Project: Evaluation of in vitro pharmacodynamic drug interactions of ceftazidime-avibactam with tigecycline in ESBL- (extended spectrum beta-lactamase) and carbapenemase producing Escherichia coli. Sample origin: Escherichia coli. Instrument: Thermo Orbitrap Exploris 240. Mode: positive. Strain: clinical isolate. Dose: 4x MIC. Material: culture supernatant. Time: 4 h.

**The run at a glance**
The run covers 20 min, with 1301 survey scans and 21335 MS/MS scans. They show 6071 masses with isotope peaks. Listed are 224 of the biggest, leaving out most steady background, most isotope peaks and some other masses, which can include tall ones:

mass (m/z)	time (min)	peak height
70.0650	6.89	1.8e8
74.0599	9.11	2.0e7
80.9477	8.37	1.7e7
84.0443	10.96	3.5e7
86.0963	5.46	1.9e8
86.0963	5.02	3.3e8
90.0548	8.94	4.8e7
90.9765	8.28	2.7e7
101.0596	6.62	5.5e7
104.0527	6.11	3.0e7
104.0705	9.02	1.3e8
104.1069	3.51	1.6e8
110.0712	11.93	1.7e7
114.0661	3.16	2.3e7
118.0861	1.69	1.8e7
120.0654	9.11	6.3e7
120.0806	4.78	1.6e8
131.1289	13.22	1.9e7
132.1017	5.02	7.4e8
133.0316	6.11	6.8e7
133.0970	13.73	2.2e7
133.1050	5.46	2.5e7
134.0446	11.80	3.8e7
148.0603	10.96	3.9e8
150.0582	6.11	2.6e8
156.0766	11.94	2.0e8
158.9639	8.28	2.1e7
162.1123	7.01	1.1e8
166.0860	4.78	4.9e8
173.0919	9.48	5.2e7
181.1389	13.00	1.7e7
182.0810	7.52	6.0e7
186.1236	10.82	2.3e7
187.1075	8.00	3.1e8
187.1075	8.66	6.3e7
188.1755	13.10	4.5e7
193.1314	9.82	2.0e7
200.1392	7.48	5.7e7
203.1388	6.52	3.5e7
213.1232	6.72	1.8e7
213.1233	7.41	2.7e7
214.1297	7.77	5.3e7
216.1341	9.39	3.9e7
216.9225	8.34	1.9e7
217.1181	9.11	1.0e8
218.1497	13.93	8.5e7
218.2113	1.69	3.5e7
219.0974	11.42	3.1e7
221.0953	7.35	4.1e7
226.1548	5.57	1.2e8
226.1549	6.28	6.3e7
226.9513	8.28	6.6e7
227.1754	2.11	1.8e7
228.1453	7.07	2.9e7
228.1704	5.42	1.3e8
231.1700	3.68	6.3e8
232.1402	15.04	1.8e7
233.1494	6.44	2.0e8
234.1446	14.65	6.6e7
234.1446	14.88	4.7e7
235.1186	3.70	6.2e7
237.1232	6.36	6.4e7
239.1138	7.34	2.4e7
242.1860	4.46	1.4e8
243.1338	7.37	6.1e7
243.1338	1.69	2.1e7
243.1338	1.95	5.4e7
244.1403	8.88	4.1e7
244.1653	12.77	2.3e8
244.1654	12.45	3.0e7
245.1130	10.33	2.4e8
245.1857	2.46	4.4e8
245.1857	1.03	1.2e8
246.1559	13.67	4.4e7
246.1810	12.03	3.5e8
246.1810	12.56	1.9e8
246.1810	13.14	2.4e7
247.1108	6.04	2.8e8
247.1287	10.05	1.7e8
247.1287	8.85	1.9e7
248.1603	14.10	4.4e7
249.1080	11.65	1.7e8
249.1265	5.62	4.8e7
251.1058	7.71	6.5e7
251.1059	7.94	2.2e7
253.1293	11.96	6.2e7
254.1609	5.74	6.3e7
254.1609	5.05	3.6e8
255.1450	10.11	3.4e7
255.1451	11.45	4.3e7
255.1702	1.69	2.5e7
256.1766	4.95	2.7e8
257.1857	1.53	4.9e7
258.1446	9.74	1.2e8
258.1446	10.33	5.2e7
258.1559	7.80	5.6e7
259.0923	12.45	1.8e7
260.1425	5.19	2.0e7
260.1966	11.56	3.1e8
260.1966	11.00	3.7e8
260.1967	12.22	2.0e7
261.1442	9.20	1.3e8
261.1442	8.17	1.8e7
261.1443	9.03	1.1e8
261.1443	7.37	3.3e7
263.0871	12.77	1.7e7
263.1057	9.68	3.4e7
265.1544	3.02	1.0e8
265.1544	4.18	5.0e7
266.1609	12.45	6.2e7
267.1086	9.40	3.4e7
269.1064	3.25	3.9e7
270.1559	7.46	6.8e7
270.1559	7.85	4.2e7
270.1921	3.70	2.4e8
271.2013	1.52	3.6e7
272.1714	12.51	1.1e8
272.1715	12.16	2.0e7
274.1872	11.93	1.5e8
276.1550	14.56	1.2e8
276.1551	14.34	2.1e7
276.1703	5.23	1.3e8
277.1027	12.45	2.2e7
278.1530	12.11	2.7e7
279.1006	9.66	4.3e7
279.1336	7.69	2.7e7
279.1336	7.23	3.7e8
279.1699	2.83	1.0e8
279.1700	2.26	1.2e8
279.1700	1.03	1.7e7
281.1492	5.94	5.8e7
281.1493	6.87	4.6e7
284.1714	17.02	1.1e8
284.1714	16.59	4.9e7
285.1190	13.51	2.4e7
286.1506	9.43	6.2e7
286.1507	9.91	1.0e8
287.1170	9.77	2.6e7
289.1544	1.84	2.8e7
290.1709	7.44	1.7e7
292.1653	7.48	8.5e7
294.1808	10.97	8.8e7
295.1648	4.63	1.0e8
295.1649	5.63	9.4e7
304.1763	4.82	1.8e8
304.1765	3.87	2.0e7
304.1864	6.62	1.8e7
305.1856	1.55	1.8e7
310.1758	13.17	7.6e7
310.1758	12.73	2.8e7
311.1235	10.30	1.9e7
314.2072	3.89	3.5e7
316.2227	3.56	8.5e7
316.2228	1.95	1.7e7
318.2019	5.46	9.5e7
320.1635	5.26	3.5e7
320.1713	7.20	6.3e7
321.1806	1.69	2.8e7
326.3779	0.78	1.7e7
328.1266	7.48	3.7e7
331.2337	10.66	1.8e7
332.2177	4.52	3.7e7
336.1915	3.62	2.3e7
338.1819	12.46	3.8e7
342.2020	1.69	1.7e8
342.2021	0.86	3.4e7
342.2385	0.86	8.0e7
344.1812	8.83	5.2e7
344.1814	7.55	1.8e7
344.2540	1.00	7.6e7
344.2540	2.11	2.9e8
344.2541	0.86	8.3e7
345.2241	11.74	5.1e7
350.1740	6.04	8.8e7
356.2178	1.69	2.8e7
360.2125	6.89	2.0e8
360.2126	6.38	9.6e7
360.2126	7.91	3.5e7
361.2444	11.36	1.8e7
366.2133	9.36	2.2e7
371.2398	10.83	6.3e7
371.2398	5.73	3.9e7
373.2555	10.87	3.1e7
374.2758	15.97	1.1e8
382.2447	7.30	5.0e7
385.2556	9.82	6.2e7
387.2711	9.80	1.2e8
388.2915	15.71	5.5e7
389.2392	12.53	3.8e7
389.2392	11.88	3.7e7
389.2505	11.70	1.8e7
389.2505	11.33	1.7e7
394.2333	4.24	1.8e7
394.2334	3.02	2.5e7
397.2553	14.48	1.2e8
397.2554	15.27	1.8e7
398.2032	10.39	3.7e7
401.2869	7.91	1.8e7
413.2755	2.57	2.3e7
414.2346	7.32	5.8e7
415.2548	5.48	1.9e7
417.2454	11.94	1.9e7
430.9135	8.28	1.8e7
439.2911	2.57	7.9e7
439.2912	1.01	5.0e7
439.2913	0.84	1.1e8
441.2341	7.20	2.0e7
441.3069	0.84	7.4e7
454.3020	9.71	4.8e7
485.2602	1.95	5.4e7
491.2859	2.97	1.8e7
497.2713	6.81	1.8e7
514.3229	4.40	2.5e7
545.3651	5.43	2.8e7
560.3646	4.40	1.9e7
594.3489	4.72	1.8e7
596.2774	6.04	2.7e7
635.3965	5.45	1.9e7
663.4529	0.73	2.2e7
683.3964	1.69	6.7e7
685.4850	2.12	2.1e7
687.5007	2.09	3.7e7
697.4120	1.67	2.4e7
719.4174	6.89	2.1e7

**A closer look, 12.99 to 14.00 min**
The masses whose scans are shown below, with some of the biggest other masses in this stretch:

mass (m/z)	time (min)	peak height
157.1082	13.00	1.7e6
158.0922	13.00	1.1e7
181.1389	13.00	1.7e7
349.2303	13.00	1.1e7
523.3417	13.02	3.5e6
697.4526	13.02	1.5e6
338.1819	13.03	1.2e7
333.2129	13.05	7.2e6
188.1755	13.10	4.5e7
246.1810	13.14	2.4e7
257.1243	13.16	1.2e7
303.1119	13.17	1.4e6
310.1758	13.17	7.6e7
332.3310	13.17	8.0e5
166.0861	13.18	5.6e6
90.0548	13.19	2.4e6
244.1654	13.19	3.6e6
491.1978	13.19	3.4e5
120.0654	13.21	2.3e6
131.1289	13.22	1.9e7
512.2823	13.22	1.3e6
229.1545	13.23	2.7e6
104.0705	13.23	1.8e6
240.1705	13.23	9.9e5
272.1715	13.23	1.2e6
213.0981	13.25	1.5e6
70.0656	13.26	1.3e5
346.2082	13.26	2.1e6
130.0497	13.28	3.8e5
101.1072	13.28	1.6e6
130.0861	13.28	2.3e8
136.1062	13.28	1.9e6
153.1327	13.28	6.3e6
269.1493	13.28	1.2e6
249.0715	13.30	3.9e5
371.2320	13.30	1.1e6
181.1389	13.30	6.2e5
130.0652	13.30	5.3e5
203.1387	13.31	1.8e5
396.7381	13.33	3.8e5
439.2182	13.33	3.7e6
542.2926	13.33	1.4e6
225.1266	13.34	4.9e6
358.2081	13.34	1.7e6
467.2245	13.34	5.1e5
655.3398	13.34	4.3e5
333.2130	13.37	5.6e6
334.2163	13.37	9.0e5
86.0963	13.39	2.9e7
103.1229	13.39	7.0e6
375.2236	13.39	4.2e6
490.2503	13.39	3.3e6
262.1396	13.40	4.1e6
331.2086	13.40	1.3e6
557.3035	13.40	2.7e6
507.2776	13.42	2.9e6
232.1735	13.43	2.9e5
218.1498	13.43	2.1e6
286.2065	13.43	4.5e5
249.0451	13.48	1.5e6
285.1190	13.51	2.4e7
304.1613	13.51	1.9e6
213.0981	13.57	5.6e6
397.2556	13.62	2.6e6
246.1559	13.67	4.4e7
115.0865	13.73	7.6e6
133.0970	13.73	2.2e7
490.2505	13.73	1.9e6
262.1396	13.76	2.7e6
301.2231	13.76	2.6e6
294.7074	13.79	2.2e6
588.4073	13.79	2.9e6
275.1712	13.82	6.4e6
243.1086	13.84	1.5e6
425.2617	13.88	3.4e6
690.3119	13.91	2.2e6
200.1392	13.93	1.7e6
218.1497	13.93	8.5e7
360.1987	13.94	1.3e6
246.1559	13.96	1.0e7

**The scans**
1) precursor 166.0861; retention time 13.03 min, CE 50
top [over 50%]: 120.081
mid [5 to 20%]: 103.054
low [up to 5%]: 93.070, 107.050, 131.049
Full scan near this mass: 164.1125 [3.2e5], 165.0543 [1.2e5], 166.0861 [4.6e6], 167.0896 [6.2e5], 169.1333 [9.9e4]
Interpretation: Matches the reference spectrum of Phenylalanine. Formula C9H11NO2, ion [M+H]+, structure NC(Cc1ccccc1)C(=O)O. (Organic acids and derivatives / Carboxylic acids and derivatives).
Annotated peaks: 93.070: C7H9+ (loss of C2H3NO2) | 103.054: C8H7+ (loss of CH5NO2) | 107.050: C7H7O+ (loss of C2H5NO) | 120.081: C8H10N+ (loss of CH2O2) | 131.049: C9H7O+ (loss of H2O + NH3)

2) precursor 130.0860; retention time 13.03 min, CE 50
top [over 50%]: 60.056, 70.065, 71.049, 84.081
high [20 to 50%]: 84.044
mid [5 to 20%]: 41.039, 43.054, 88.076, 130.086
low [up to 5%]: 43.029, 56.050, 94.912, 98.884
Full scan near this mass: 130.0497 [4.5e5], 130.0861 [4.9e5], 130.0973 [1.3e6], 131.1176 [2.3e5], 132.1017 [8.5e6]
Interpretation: Composition C6H12NO2+; not identified further. Possibly formed in the source.
Annotated peaks: 41.039: C3H5+ (loss of C3H7NO2) | 43.054: C3H7+ (loss of C3H5NO2) | 56.050: C3H6N+ (loss of C3H6O2) | 70.065: C4H8N+ (loss of C2H4O2) | 71.049: C4H7O+ (loss of C2H5NO) | 84.044: C4H6NO+ (loss of C2H6O) | 84.081: C5H10N+ (loss of CH2O2) | 88.076: C4H10NO+ (loss of C2H2O) | 130.086: C6H12NO2+ (precursor)

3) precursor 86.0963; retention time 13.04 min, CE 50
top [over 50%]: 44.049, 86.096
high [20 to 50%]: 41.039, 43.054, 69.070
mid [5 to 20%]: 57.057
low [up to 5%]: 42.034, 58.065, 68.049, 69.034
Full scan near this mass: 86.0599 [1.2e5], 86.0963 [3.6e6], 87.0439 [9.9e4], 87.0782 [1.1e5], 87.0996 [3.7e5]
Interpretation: Composition C5H12N+; not identified further. Possibly formed in the source.
Annotated peaks: 41.039: C3H5+ (loss of C2H7N) | 42.034: C2H4N+ (loss of C3H8) | 43.054: C3H7+ (loss of C2H5N) | 44.049: C2H6N+ (loss of C3H6) | 69.070: C5H9+ (loss of NH3) | 86.096: C5H12N+ (precursor)

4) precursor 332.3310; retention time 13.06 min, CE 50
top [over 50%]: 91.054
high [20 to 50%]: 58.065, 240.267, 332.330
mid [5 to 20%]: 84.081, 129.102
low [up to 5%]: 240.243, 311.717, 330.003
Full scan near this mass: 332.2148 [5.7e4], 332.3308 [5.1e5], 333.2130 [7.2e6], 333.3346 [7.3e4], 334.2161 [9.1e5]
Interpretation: [M]+ of C23H42N: Benzyl-dimethyl-tetradecylammonium, CCCCCCCCCCCCCC[N+](C)(C)Cc1ccccc1, or an isomer much like it. Class: Benzene and substituted derivatives.
Annotated peaks: 58.065: C3H8N+ | 84.081: C5H10N+ | 91.054: C7H7+ | 332.330: C23H42N+ (precursor)

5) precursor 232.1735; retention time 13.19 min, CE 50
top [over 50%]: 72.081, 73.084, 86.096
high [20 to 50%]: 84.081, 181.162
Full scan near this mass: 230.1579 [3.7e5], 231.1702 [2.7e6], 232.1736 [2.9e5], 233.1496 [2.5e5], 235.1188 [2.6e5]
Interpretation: [M+H]+ of C11H22N2O3; a weak lead is ValylIsoleucine, CCC(C)C(NC(=O)C(N)C(C)C)C(=O)O or something close to it. Class: Carboxylic acids and derivatives. What was isolated is the M+1 isotope of that ion.

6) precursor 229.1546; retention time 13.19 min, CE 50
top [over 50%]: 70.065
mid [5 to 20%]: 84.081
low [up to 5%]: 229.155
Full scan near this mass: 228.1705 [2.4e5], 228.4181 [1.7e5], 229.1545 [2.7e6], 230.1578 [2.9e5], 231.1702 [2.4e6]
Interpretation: C11H21N2O3+; most likely C11H20N2O3 as [M+H]+. No structure assigned.
Annotated peaks: 70.065: C4H8N+ | 84.081: C5H10N+ | 229.155: C11H21N2O3+ (precursor)
Possible structures for C11H20N2O3 [M+H]+ (probability): Pro-ile, CCC(C)C(NC(=O)C1CCCN1)C(=O)O 10% | not listed 90%

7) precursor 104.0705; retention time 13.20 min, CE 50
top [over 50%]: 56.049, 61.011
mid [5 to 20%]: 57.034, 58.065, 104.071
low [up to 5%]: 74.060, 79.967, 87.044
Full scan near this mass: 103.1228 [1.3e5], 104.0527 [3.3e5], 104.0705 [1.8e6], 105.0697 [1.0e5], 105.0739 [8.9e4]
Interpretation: C4H10NO2+; most likely C4H9NO2 as [M+H]+. No structure assigned.
Annotated peaks: 56.049: C3H6N+ (loss of CH4O2) | 57.034: C3H5O+ (loss of CH5NO) | 58.065: C3H8N+ (loss of CH2O2) | 87.044: C4H7O2+ (loss of NH3) | 104.071: C4H10NO2+ (precursor)
Possible structures for C4H9NO2 [M+H]+ (probability): (3-aminooxetan-3-yl)methanol, NC1(CO)COC1 11% | not listed 89%

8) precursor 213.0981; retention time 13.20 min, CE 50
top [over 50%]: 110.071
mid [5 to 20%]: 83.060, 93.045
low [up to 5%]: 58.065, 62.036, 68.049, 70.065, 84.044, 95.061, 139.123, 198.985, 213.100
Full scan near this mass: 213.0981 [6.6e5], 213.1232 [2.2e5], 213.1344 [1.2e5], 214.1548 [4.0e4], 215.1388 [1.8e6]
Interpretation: [M+H]+ of C8H12N4O3; a weak lead is Histidylglycine, NC(Cc1c[nH]cn1)C(=O)NCC(=O)O or something close to it. Class: Carboxylic acids and derivatives.
Annotated peaks: 70.065: C4H8N+ | 83.060: C4H7N2+ | 93.045: C5H5N2+ | 110.071: C5H8N3+ | 213.100: C8H13N4O3+ (precursor)

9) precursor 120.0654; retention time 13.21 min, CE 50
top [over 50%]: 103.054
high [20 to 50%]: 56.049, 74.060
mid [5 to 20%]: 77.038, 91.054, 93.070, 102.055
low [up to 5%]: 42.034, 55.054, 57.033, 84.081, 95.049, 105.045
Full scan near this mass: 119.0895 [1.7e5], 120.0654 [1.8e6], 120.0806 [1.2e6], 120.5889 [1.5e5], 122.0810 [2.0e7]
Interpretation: Composition C4H10NO3+; not identified further.

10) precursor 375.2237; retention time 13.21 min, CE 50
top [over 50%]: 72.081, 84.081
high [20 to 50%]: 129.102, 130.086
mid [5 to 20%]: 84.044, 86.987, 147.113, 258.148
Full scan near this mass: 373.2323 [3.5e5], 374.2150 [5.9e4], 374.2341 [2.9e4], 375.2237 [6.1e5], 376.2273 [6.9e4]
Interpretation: [M+H]+ of C16H30N4O6; a weak lead is glutamylvalyllysine, CC(C)C(NC(=O)C(N)CCC(=O)O)C(=O)NC(CCCCN)C(=O)O or something close to it. Class: Polypeptides.
Annotated peaks: 72.081: C4H10N+ | 84.044: C4H6NO+ | 84.081: C5H10N+ | 129.102: C6H13N2O+ | 130.086: C6H12NO2+ | 147.113: C6H15N2O2+ | 258.148: C14H18N4O+•
Possible structures for C16H30N4O6 [M+H]+ (probability): glutamylvalyllysine, CC(C)C(NC(=O)C(N)CCC(=O)O)C(=O)NC(CCCCN)C(=O)O 34% | not listed 66%

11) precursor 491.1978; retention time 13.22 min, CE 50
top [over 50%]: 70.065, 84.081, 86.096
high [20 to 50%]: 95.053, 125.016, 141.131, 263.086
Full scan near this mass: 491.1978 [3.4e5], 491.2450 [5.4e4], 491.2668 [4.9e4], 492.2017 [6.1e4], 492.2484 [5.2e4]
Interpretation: Composition C19H31N4O11+; not identified further. Class: Polypeptides. This scan alone may not settle the call.
Annotated peaks: 70.065: C4H8N+ | 84.081: C5H10N+ | 86.096: C5H12N+

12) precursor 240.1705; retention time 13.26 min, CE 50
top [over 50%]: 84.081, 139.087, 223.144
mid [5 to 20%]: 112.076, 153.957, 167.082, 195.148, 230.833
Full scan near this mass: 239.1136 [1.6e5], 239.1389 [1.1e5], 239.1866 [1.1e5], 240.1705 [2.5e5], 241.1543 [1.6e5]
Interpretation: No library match. Formula: undetermined. Precursor loses NH3 to 223.144, CH3NO to 195.148. By mass alone: 112.076 C6H10NO+, 84.081 C5H10N+. Commonly read as 84.081 (lysine or pipecolate immonium), though other structures fit.

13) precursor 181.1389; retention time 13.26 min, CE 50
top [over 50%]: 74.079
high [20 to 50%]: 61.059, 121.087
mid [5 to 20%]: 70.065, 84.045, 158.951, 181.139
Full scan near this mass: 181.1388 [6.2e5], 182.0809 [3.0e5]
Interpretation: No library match. Formula: undetermined.

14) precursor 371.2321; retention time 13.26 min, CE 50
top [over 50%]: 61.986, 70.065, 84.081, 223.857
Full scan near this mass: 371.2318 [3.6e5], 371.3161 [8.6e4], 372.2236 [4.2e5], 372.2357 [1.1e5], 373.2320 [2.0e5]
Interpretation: Tentative composition C22H31N2O3+. This scan alone may not settle the call.
Annotated peaks: 70.065: C4H8N+ | 84.081: C5H10N+

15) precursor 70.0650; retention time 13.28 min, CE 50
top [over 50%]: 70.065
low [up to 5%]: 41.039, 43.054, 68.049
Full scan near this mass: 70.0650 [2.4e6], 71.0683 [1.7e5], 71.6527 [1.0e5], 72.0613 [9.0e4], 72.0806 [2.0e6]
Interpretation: Comes out with scan 14, whose fragments include this mass, so it may be a piece formed before the scan. From this scan alone: Composition C4H8N+; not identified further.
Annotated peaks: 41.039: C3H5+ (loss of CH3N) | 43.054: C3H7+ (loss of HCN) | 70.065: C4H8N+ (precursor)

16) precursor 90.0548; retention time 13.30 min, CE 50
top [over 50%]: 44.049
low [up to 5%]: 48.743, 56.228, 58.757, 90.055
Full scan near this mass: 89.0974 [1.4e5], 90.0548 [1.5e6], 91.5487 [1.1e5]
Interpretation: Composition C3H8NO2+; not identified further. This scan alone may not settle the call.
Annotated peaks: 44.049: C2H6N+ (loss of CH2O2) | 90.055: C3H8NO2+ (precursor)
Possible structures for C3H7NO2 [M+H]+ (probability): Alanine, CC(N)C(=O)O 10% | Sarcosine, CNCC(=O)O 3% | not listed 87%

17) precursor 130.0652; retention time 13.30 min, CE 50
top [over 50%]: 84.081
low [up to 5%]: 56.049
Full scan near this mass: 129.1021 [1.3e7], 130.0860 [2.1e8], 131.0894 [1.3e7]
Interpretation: Tentative composition C9H8N+. Possibly formed in the source. Some main peaks are unassigned, so the spectrum may be mixed. The spectrum may be mixed.

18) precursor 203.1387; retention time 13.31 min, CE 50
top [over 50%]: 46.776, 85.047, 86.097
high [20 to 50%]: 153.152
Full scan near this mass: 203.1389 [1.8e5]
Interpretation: C9H19N2O3+; most likely C9H18N2O3 as [M+H]+. No structure assigned. Some main peaks are unassigned, so the spectrum may be mixed.

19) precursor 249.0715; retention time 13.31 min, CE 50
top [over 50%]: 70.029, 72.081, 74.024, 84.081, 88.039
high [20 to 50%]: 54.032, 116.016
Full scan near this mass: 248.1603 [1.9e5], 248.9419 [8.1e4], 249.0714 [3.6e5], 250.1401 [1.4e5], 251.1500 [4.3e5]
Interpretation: [M+H]+ of C8H12N2O7; a weak lead is Aspartyl-Aspartate, NC(CC(=O)O)C(=O)NC(CC(=O)O)C(=O)O or something close to it. Class: Carboxylic acids and derivatives.
Annotated peaks: 70.029: C3H4NO+ | 72.081: C4H10N+ | 74.024: C2H4NO2+ | 84.081: C5H10N+ | 88.039: C3H6NO2+

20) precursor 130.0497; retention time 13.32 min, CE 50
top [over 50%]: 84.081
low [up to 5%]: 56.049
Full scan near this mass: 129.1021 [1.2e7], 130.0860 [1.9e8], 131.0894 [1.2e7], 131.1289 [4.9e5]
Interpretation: Tentative composition C5H8NO3+. Some main peaks are unassigned, so the spectrum may be mixed. The spectrum may be mixed.

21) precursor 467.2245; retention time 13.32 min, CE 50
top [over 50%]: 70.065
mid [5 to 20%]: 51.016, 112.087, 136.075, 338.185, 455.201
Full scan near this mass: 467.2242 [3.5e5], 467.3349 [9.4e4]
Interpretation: [M+H]+ of C20H30N6O7; a weak lead is Arg-Tyr-Glu, NC(N)=NCCCC(N)C(=O)NC(Cc1ccc(O)cc1)C(=O)NC(CCC(=O)O)C(=O)O or something close to it. Class: Polypeptides.
Annotated peaks: 70.065: C4H8N+ | 112.087: C5H10N3+ | 136.075: C8H10NO+
Possible structures for C20H30N6O7 [M+H]+ (probability): Arg-Tyr-Glu, NC(N)=NCCCC(N)C(=O)NC(Cc1ccc(O)cc1)C(=O)NC(CCC(=O)O)C(=O)O 30% | not listed 70%

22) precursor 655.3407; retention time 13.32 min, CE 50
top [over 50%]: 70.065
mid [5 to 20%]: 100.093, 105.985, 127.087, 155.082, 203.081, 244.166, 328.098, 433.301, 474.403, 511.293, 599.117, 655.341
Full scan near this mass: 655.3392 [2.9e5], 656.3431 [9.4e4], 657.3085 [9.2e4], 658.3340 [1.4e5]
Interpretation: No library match. Formula: undetermined. By mass alone: 155.082 C7H11N2O2+, 127.087 C6H11N2O+, 70.065 C4H8N+. Commonly read as 70.065 (proline immonium), though other structures fit.

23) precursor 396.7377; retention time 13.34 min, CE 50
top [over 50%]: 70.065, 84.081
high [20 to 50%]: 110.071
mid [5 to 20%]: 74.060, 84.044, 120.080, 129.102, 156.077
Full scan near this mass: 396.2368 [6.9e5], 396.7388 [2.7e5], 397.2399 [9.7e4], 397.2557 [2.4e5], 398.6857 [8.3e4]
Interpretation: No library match. Formula: undetermined. By mass alone: 156.077 C6H10N3O2+, 129.102 C6H13N2O+, 120.080 C8H10N+, 110.071 C5H8N3+, 84.081 C5H10N+, 84.044 C4H6NO+, 74.060 C3H8NO+, 70.065 C4H8N+. Commonly read as 110.071 (histidine immonium), 84.081 (lysine or pipecolate immonium), 70.065 (proline immonium), though other structures fit.

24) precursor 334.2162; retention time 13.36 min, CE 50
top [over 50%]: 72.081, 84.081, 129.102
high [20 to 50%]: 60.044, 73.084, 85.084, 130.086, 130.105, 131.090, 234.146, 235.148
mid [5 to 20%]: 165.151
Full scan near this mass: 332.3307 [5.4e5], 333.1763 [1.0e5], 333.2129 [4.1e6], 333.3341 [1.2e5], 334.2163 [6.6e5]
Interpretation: C14H29N4O5+; most likely C14H28N4O5 as [M+H]+. No structure assigned. Class: Polypeptides. What was isolated is the M+1 isotope of that ion.

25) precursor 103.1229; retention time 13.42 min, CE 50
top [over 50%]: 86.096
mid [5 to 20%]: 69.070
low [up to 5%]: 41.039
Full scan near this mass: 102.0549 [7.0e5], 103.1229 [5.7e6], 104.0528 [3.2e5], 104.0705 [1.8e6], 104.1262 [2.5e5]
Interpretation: Best structure, with high confidence: Cadaverine, NCCCCCN (C5H14N2, [M+H]+). Class: Organonitrogen compounds.
Annotated peaks: 86.096: C5H12N+ (loss of NH3)
Possible structures for C5H14N2 [M+H]+ (probability): Cadaverine, NCCCCCN 91% | not listed 9%

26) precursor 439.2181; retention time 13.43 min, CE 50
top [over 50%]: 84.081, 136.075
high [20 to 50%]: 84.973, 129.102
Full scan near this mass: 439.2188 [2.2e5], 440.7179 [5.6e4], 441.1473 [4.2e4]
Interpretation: C20H31N4O7+; most likely C20H30N4O7 as [M+H]+. No structure assigned.
Annotated peaks: 84.081: C5H10N+ | 129.102: C6H13N2O+ | 136.075: C8H10NO+
Possible structures for C20H30N4O7 [M+H]+ (probability): Lys-Tyr-Glu, NCCCCC(N)C(=O)NC(Cc1ccc(O)cc1)C(=O)NC(CCC(=O)O)C(=O)O 13% | Tyr-Lys-Glu, NCCCCC(NC(=O)C(N)Cc1ccc(O)cc1)C(=O)NC(CCC(=O)O)C(=O)O 13% | Tyr-Glu-Lys, NCCCCC(NC(=O)C(CCC(=O)O)NC(=O)C(N)Cc1ccc(O)cc1)C(=O)O 3% | not listed 71%

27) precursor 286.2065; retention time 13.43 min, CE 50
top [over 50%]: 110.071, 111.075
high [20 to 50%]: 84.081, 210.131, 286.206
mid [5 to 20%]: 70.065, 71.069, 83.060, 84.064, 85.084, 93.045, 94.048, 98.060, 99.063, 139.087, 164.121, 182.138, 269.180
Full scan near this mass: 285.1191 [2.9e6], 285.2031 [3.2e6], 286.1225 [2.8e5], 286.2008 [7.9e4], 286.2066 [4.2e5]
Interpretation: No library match. Formula: undetermined. Precursor loses NH3 to 269.180. By mass alone: 110.071 C5H8N3+, 84.081 C5H10N+, 83.060 C4H7N2+, 70.065 C4H8N+. Commonly read as 110.071 (histidine immonium), 84.081 (lysine or pipecolate immonium), though other structures fit.

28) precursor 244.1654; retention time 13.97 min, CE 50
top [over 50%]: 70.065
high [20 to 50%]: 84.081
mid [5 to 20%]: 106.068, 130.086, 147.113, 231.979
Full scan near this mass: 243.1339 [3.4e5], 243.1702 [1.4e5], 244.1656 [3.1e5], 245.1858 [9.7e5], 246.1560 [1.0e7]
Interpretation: [M+H]+ of C11H21N3O3; a weak lead is Lysylproline, NCCCCC(N)C(=O)N1CCCC1C(=O)O or something close to it. Class: Carboxylic acids and derivatives.
Annotated peaks: 70.065: C4H8N+ | 84.081: C5H10N+ | 130.086: C6H12NO2+ | 147.113: C6H15N2O2+ (loss of C5H7NO)
Possible structures for C11H21N3O3 [M+H]+ (probability): Lysylproline, NCCCCC(N)C(=O)N1CCCC1C(=O)O 16% | prolyllysine, NCCCCC(NC(=O)C1CCCN1)C(=O)O 14% | not listed 70%

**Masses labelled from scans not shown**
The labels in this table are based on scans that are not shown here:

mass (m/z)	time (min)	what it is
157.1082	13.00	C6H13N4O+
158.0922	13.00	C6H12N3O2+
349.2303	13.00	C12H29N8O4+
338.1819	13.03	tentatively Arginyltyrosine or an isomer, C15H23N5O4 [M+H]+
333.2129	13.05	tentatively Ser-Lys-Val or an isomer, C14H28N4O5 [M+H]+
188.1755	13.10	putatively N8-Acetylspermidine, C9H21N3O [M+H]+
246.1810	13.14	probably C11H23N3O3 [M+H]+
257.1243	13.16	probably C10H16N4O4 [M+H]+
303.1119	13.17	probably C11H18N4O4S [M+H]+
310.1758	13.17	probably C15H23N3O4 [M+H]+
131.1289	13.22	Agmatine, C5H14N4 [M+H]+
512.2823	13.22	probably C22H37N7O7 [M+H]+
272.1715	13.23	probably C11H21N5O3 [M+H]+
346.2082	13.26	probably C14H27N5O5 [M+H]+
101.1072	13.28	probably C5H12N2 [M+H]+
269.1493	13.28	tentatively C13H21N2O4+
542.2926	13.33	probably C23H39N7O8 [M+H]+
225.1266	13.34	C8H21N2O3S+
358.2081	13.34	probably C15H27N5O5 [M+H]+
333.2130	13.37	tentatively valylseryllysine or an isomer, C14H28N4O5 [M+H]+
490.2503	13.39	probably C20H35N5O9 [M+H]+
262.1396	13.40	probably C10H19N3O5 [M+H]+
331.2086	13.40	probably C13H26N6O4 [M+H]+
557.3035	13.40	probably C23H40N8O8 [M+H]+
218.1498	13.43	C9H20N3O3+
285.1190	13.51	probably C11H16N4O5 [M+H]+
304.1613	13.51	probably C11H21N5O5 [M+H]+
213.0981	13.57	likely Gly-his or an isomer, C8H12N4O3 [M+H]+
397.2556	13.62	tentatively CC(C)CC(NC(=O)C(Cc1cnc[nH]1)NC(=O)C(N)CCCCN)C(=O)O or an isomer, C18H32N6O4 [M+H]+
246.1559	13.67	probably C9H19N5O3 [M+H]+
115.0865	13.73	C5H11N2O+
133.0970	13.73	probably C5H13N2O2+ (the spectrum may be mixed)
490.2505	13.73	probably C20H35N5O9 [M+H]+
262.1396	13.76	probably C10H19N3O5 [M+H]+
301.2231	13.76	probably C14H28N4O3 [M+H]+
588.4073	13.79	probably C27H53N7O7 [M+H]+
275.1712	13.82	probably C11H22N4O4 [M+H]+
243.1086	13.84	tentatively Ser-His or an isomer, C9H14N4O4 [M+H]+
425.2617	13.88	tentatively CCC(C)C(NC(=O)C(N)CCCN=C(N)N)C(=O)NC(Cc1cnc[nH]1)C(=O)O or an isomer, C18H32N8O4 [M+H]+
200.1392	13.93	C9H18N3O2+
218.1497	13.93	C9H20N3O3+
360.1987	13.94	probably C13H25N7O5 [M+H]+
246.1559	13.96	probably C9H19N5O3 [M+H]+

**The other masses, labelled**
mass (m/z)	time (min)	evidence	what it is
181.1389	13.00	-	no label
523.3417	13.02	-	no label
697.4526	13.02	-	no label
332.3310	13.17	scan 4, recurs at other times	Benzyl-dimethyl-tetradecylammonium or an isomer, C23H42N [M]+, usually a lab contaminant (perhaps background, or a peak's tail)
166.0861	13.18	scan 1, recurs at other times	putatively Phenylalanine, C9H11NO2 [M+H]+ (perhaps background, or a peak's tail)
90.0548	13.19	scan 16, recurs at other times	probably C3H8NO2+ (perhaps background, or a peak's tail)
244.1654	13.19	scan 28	tentatively Lysylproline or an isomer, C11H21N3O3 [M+H]+
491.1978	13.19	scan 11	probably C19H31N4O11+
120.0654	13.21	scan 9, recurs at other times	probably C4H10NO3+ (perhaps background, or a peak's tail)
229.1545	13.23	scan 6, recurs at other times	probably C11H20N2O3 [M+H]+ (perhaps background, or a peak's tail)
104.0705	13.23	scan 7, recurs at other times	probably C4H9NO2 [M+H]+ (perhaps background, or a peak's tail)
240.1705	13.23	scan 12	no label
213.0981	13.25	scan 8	tentatively Histidylglycine or an isomer, C8H12N4O3 [M+H]+
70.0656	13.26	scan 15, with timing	C4H8N+, probably an in-source fragment of the molecule that gives 244.1654 (tentatively Lysylproline or an isomer)
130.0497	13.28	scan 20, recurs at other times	tentatively C5H8NO3+ (the spectrum may be mixed) (perhaps background, or a peak's tail)
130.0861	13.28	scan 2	C6H12NO2+
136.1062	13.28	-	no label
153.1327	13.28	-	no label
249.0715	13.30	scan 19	tentatively Aspartyl-Aspartate or an isomer, C8H12N2O7 [M+H]+
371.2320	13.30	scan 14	tentatively C22H31N2O3+
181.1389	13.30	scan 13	no label
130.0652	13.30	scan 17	tentatively C9H8N+ (the spectrum may be mixed)
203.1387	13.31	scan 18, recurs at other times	probably C9H18N2O3 [M+H]+ (the spectrum may be mixed) (perhaps background, or a peak's tail)
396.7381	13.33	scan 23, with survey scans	probably an isotope peak of 396.2365
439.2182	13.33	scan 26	probably C20H30N4O7 [M+H]+
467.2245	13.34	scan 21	tentatively Arg-Tyr-Glu or an isomer, C20H30N6O7 [M+H]+
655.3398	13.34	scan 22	no label
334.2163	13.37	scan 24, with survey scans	probably an isotope peak of 333.2130
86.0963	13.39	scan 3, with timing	probably [M+H-NH3]+ of the molecule that gives 103.1229 (Cadaverine)
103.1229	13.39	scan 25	Cadaverine, C5H14N2 [M+H]+
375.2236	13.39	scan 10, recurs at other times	tentatively glutamylvalyllysine or an isomer, C16H30N4O6 [M+H]+ (perhaps background, or a peak's tail)
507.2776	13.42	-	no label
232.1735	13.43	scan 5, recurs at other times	perhaps an isotope peak of C11H23N2O3+ (perhaps background, or a peak's tail)
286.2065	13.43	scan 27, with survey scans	probably an isotope peak of 285.2031
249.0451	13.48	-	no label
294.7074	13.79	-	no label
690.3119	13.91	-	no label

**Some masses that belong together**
- At 13.19 min, 2 masses probably come from one molecule, tentatively Lysylproline or an isomer (C11H21N3O3): 244.1654 [M+H]+ and 70.0656 fragment.
- At 13.39 min, 2 masses probably come from one molecule, Cadaverine (C5H14N2): 103.1229 [M+H]+ and 86.0963 [M+H-NH3]+.